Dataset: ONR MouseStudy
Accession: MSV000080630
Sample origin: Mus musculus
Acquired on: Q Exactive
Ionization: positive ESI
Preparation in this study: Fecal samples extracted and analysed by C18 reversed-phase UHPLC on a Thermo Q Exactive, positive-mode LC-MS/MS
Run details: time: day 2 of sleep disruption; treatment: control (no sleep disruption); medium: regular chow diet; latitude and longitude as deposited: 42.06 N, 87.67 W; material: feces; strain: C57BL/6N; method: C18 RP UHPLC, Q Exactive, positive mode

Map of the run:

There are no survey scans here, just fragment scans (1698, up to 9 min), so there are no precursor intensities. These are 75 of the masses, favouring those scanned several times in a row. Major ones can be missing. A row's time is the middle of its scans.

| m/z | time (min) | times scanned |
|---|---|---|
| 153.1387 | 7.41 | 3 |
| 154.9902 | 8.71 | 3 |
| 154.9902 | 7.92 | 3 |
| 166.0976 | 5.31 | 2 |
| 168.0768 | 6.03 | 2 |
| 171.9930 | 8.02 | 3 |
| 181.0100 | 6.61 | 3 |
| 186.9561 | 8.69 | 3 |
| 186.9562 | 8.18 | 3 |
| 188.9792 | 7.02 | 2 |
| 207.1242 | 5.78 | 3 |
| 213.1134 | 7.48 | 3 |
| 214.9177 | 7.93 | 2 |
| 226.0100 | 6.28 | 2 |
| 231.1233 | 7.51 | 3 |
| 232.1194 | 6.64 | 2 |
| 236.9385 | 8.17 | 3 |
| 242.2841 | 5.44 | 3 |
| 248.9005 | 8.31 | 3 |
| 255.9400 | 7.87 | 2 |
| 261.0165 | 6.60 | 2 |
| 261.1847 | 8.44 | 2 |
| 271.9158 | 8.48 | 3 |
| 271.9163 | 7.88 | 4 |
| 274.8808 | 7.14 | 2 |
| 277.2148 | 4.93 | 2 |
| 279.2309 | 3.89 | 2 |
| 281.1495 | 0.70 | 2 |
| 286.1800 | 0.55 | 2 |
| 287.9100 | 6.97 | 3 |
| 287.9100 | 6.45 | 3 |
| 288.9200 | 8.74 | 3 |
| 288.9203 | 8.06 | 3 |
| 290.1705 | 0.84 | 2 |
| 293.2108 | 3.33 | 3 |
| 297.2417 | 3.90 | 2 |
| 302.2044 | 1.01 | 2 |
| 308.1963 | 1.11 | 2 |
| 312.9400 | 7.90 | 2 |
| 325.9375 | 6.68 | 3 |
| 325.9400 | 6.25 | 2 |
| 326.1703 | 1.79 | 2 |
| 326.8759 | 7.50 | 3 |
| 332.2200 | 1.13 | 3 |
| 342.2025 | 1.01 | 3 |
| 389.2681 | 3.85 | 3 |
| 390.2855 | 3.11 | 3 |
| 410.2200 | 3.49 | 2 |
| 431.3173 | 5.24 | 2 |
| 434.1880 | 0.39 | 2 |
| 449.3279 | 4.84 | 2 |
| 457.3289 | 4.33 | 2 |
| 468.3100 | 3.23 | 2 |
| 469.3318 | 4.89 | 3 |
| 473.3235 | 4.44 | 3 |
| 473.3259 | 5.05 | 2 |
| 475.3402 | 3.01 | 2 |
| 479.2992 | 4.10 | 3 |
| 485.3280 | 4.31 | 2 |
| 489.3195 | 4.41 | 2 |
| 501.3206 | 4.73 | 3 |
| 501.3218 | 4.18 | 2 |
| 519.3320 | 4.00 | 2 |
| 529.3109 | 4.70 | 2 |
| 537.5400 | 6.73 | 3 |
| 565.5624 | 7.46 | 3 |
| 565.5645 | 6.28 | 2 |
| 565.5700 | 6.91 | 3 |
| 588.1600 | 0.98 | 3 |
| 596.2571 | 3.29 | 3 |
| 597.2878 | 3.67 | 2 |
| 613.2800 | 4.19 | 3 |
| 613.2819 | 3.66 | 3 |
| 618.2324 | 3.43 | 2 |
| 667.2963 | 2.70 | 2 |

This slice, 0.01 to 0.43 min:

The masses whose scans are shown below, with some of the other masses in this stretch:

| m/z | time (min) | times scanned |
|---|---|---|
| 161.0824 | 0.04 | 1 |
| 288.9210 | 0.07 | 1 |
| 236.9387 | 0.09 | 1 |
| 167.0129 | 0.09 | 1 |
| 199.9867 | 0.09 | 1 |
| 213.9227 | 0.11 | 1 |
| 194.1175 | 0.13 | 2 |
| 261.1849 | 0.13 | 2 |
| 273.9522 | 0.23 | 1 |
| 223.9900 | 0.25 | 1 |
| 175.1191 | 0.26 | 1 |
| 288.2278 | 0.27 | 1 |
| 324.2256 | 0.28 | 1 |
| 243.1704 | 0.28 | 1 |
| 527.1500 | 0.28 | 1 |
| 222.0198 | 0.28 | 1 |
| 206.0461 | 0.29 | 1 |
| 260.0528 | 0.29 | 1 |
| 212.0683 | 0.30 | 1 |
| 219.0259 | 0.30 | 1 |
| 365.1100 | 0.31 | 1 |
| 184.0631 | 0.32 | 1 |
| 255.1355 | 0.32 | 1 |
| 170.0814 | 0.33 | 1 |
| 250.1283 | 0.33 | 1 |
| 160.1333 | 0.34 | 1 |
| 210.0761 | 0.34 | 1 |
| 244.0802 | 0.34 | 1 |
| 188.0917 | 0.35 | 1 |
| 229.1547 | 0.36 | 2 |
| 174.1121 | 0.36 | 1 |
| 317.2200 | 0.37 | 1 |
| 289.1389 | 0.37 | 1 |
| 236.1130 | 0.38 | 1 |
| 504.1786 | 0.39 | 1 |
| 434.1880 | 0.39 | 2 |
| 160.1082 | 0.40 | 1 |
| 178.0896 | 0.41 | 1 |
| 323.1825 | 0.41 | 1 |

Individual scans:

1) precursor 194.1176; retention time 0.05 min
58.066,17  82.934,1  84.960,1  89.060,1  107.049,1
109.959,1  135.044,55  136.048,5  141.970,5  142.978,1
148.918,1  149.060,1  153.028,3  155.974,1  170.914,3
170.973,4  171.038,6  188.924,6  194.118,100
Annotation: [M]+ of C11H16NO2; best candidate, uncertain: (4-carboxyphenyl)methyl-trimethylazanium, C[N+](C)(C)Cc1ccc(C(=O)O)cc1. A better scan would help confirm this.
Peak assignments: 58.066: C3H8N+; 135.044: C8H7O2+ loss of C3H9N; 194.118: precursor
Chance of each structure for C11H16NO2 [M]+: (4-carboxyphenyl)methyl-trimethylazanium, C[N+](C)(C)Cc1ccc(C(=O)O)cc1, p=0.62; (3-carboxyphenyl)methyl-trimethylazanium, C[N+](C)(C)Cc1cccc(C(=O)O)c1, p=0.03; other, p=0.35

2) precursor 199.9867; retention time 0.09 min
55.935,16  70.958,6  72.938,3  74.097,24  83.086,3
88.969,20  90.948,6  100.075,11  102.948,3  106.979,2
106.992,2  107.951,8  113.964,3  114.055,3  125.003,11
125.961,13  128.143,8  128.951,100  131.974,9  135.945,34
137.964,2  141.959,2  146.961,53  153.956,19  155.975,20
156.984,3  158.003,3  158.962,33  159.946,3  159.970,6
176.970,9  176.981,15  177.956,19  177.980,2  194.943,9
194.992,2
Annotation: Likely inorganic or metal-containing ion.

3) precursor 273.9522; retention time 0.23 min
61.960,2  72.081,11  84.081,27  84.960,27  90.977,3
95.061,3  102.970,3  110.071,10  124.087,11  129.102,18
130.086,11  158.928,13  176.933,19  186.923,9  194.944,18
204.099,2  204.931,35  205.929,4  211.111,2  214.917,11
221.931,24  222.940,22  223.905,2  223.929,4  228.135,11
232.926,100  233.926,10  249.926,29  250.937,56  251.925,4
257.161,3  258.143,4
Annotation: Likely inorganic or metal-containing ion. A better scan would help confirm this.

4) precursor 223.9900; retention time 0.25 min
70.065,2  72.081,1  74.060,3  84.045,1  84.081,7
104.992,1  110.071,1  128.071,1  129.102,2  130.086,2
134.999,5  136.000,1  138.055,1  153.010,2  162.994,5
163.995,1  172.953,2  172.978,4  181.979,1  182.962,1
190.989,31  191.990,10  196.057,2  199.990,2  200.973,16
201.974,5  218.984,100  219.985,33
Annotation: Likely metal adduct ion.

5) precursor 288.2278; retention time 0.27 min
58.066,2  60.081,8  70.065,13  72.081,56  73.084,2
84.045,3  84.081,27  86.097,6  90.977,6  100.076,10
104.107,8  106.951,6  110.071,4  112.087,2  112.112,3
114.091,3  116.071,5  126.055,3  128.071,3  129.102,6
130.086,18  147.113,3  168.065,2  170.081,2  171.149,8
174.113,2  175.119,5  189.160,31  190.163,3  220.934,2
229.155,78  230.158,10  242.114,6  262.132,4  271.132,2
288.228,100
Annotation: Best ion formula, uncertain: C14H30N3O3+.
Peak assignments: 60.081: C3H10N+; 70.065: C4H8N+; 72.081: C4H10N+; 84.045: C4H6NO+; 84.081: C5H10N+; 86.097: C5H12N+; 100.076: C5H10NO+; 104.107: C5H14NO+; 110.071: C5H8N3+; 116.071: C5H10NO2+; 126.055: C6H8NO2+; 128.071: C6H10NO2+; 129.102: C6H13N2O+; 130.086: C6H12NO2+; 147.113: C6H15N2O2+; 171.149: C9H19N2O+; 189.160: C9H21N2O2+ loss of C5H9NO; 229.155: C11H21N2O3+ loss of C3H9N; 288.228: precursor

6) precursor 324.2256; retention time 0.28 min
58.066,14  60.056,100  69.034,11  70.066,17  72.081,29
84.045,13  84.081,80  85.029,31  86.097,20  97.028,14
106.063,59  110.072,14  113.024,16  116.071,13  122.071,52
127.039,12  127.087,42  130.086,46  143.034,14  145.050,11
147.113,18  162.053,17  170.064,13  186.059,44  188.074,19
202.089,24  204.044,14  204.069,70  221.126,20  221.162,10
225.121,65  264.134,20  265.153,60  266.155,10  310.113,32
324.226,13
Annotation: Precursor loses C3H9N to 265.153. Small ions: 116.071 C5H10NO2+, 113.024 C5H5O3+, 86.097 C5H12N+, 85.029 C4H5O2+, 84.081 C5H10N+, 84.045 C4H6NO+, 72.081 C4H10N+, 70.066 C4H8N+, 58.066 C3H8N+. Possible markers: 86.097 (leucine or isoleucine immonium), 84.081 (lysine or pipecolate immonium), 70.066 (proline immonium). No confident formula. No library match.

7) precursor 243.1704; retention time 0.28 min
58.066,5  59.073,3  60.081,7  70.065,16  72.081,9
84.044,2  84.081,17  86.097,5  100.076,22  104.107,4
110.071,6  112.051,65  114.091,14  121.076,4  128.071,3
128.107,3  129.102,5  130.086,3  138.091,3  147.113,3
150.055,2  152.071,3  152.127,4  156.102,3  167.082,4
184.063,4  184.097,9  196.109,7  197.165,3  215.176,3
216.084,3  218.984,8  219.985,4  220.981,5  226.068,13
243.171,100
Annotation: Best ion formula, uncertain: C12H23N2O3+.
Peak assignments: 58.066: C3H8N+; 60.081: C3H10N+; 70.065: C4H8N+; 72.081: C4H10N+; 84.081: C5H10N+; 86.097: C5H12N+; 100.076: C5H10NO+; 104.107: C5H14NO+; 114.091: C6H12NO+; 121.076: C7H9N2+; 128.071: C6H10NO2+; 128.107: C7H14NO+; 129.102: C6H13N2O+; 130.086: C6H12NO2+; 138.091: C8H12NO+; 147.113: C6H15N2O2+ loss of C6H8O; 156.102: C8H14NO2+ loss of C4H9NO; 184.097: C9H14NO3+ loss of C3H9N; 243.171: precursor

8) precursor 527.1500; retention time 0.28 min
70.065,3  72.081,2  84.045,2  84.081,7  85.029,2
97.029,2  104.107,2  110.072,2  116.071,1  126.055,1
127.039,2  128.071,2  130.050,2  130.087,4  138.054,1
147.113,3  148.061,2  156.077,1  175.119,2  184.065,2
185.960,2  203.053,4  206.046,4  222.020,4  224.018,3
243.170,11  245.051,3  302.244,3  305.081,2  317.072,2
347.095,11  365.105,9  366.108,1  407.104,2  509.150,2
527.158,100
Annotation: Small ions: 130.050 C5H8NO3+, 116.071 C5H10NO2+, 104.107 C5H14NO+, 85.029 C4H5O2+, 84.081 C5H10N+, 84.045 C4H6NO+, 72.081 C4H10N+, 70.065 C4H8N+. Possible markers: 104.107 (choline), 84.081 (lysine or pipecolate immonium), 84.045 (glutamate or glutamine fragment). Ranked ion formulas (unconfirmed): C22H27N2O13+, score 0.35. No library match.

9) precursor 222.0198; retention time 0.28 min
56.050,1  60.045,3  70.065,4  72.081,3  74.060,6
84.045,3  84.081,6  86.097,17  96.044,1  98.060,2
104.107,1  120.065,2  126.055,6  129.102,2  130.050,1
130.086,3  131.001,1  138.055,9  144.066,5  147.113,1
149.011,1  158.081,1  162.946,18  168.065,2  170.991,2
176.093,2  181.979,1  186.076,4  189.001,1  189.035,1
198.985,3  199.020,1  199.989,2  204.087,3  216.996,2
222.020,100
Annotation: Best ion formula, uncertain: C5H13KNO4S+. The call may need more than this one scan.
Peak assignments: 56.050: C3H6N+; 60.045: C2H6NO+; 70.065: C4H8N+; 72.081: C4H10N+; 74.060: C3H8NO+; 84.045: C4H6NO+; 84.081: C5H10N+; 86.097: C5H12N+; 96.044: C5H6NO+; 98.060: C5H8NO+; 120.065: C4H10NO3+; 130.050: C5H8NO3+; 162.946: C2H4KO4S+ loss of C3H9N; 222.020: precursor
Chance of each structure for C5H13NO4S [M+K]+: choline sulfate, C[N+](C)(C)CCOS(=O)(=O)[O-], p=0.33; other, p=0.67

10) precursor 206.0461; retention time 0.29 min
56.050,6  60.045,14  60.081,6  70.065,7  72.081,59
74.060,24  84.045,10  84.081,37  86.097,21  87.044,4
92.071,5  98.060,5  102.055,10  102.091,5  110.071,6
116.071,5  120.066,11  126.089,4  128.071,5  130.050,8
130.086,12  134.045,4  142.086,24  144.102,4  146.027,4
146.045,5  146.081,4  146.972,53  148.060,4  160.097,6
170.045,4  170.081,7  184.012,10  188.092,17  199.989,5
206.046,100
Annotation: Best ion formula, uncertain: C5H13NNaO4S+. The call may need more than this one scan.
Peak assignments: 56.050: C3H6N+; 60.045: C2H6NO+; 60.081: C3H10N+; 70.065: C4H8N+; 72.081: C4H10N+; 74.060: C3H8NO+; 84.045: C4H6NO+; 84.081: C5H10N+; 86.097: C5H12N+; 87.044: C4H7O2+; 92.071: C3H10NO2+; 98.060: C5H8NO+; 102.055: C4H8NO2+; 102.091: C5H12NO+; 116.071: C5H10NO2+; 120.066: C4H10NO3+ loss of CH3NaOS; 126.089: C5H13NNaO+ loss of SO3; 130.050: C5H8NO3+; 134.045: C4H8NO4+; 146.027: C5H8NO2S+; 146.972: C2H4NaO4S+ loss of C3H9N; 148.060: C5H10NO4+; 206.046: precursor
Chance of each structure for C5H13NO4S [M+Na]+: choline sulfate, C[N+](C)(C)CCOS(=O)(=O)[O-], p=0.26; other, p=0.74

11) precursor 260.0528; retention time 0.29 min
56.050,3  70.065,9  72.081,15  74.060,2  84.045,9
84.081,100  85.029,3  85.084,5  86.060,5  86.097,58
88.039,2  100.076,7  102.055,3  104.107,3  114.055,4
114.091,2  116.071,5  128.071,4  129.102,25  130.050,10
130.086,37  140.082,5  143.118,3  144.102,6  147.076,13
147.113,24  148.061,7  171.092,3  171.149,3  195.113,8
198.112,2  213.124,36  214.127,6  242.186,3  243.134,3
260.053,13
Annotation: Best ion formula, uncertain: C8H15KNO6+. This ion alone may not settle the call.
Peak assignments: 70.065: C4H8N+; 72.081: C4H10N+; 84.045: C4H6NO+; 84.081: C5H10N+; 86.060: C4H8NO+; 86.097: C5H12N+; 100.076: C5H10NO+; 116.071: C5H10NO2+; 130.050: C5H8NO3+; 130.086: C6H12NO2+; 148.061: C5H10NO4+; 260.053: precursor

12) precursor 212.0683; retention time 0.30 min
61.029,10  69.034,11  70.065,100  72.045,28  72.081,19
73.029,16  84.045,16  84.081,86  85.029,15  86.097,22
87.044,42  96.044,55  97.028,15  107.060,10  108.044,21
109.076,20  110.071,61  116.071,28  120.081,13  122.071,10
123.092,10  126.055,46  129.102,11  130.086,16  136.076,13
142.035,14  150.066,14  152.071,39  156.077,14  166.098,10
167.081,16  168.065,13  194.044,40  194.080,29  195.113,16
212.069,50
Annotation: Best ion formula, uncertain: C8H15KNO3+. This ion alone may not settle the call.
Peak assignments: 61.029: C2H5O2+; 69.034: C4H5O+; 70.065: C4H8N+; 72.045: C3H6NO+; 72.081: C4H10N+; 73.029: C3H5O2+; 84.045: C4H6NO+; 84.081: C5H10N+; 85.029: C4H5O2+; 86.097: C5H12N+; 87.044: C4H7O2+; 96.044: C5H6NO+; 97.028: C5H5O2+; 108.044: C6H6NO+; 116.071: C5H10NO2+ loss of C3H5KO; 120.081: C8H10N+; 126.055: C6H8NO2+; 130.086: C6H12NO2+ loss of C2H3KO; 136.076: C8H10NO+; 212.069: precursor

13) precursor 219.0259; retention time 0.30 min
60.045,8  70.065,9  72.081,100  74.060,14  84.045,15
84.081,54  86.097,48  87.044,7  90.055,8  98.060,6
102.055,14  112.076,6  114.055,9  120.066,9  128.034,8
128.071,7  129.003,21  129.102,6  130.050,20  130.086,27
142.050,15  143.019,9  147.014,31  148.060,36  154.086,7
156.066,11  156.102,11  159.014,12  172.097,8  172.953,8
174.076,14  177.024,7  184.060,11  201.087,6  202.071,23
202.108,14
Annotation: Small ions: 128.034 C5H6NO3+, 102.055 C4H8NO2+, 90.055 C3H8NO2+, 60.045 C2H6NO+. No confident formula. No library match.

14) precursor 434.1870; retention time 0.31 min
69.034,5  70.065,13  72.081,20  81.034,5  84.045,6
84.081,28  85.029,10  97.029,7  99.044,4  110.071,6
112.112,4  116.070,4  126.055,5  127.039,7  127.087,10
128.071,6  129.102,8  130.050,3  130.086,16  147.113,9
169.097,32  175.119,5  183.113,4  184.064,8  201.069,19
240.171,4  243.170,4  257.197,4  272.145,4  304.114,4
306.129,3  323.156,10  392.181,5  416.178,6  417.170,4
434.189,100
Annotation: Likely formula C17H31N5O4S2 ([M+H]+, ion C17H32N5O4S2+). A better scan would help confirm this.
Peak assignments: 69.034: C4H5O+; 70.065: C4H8N+; 72.081: C4H10N+; 81.034: C5H5O+; 84.045: C4H6NO+; 84.081: C5H10N+; 85.029: C4H5O2+; 97.029: C5H5O2+; 99.044: C5H7O2+; 110.071: C5H8N3+; 112.112: C7H14N+; 116.070: C5H10NO2+; 126.055: C6H8NO2+; 127.039: C6H7O3+; 127.087: C6H11N2O+; 128.071: C6H10NO2+; 129.102: C6H13N2O+; 130.050: C5H8NO3+; 130.086: C6H12NO2+; 147.113: C6H15N2O2+; 169.097: C8H13N2O2+; 175.119: C6H15N4O2+; 183.113: C9H15N2O2+; 184.064: C5H14NO4S+; 240.171: C12H22N3O2+; 243.170: C12H23N2O3+; 257.197: C12H25N4O2+; 392.181: C15H30N5O3S2+ loss of C2H2O; 416.178: C17H30N5O3S2+ loss of H2O; 434.189: precursor

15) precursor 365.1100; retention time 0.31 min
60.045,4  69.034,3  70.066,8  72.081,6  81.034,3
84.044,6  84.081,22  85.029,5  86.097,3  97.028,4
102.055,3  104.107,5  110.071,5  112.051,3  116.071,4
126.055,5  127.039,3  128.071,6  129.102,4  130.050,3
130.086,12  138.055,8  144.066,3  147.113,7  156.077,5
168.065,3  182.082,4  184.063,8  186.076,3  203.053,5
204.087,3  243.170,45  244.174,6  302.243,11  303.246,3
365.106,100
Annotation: Small ions: 144.066 C6H10NO3+, 130.050 C5H8NO3+, 116.071 C5H10NO2+, 104.107 C5H14NO+, 102.055 C4H8NO2+, 86.097 C5H12N+, 85.029 C4H5O2+, 84.081 C5H10N+, 84.044 C4H6NO+, 72.081 C4H10N+, 70.066 C4H8N+, 60.045 C2H6NO+. Possible markers: 84.081 (lysine or pipecolate immonium), 70.066 (proline immonium). No confident formula. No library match.

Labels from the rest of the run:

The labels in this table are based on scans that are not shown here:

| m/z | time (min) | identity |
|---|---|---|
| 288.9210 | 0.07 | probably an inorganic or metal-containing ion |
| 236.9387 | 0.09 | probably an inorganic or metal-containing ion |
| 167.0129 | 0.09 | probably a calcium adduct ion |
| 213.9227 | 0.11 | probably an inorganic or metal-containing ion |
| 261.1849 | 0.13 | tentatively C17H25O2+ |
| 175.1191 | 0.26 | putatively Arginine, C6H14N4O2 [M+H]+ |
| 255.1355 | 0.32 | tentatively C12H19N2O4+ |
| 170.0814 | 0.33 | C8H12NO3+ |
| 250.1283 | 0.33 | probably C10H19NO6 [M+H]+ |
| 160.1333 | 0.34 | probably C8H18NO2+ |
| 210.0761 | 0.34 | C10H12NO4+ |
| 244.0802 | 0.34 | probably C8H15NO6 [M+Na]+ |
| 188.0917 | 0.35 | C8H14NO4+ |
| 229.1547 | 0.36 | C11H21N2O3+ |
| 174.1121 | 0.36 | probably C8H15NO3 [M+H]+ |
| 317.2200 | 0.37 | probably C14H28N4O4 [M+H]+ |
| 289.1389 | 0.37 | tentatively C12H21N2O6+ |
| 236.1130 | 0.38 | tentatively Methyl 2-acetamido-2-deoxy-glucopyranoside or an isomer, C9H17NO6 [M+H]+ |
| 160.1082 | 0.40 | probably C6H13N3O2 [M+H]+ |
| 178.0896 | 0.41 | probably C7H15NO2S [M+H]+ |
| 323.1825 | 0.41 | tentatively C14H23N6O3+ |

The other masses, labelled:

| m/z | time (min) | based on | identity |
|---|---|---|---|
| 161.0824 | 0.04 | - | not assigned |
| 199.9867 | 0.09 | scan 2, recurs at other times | probably an inorganic or metal-containing ion (perhaps background, or a peak's tail) |
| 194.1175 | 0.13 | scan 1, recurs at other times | tentatively (4-carboxyphenyl)methyl-trimethylazanium, C11H16NO2 [M]+, usually a lab contaminant (perhaps background, or a peak's tail) |
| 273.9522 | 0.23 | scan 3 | probably an inorganic or metal-containing ion |
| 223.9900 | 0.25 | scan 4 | probably a metal adduct ion |
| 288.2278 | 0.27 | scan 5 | tentatively C14H30N3O3+ |
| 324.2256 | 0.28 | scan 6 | not assigned |
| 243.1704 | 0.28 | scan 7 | tentatively C12H23N2O3+ |
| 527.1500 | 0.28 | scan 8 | not assigned |
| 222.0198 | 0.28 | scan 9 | tentatively C5H13KNO4S+ |
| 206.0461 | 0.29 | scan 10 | tentatively C5H13NNaO4S+ |
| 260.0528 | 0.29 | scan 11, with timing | probably [M+K]+ of the molecule that gives 244.0802 (C8H15NO6) |
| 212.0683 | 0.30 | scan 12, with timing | probably [M+K]+ of the molecule that gives 174.1121 (C8H15NO3) |
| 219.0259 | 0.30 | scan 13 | not assigned |
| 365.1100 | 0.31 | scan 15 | not assigned |
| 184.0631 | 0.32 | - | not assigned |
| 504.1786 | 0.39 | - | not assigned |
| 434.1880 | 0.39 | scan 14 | probably C17H31N5O4S2 [M+H]+ |

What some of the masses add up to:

- At 0.34 min, 2 masses probably come from one molecule, C8H15NO6: 244.0802 [M+Na]+ and 260.0528 [M+K]+.
- At 0.36 min, 2 masses probably come from one molecule, C8H15NO3: 174.1121 [M+H]+ and 212.0683 [M+K]+.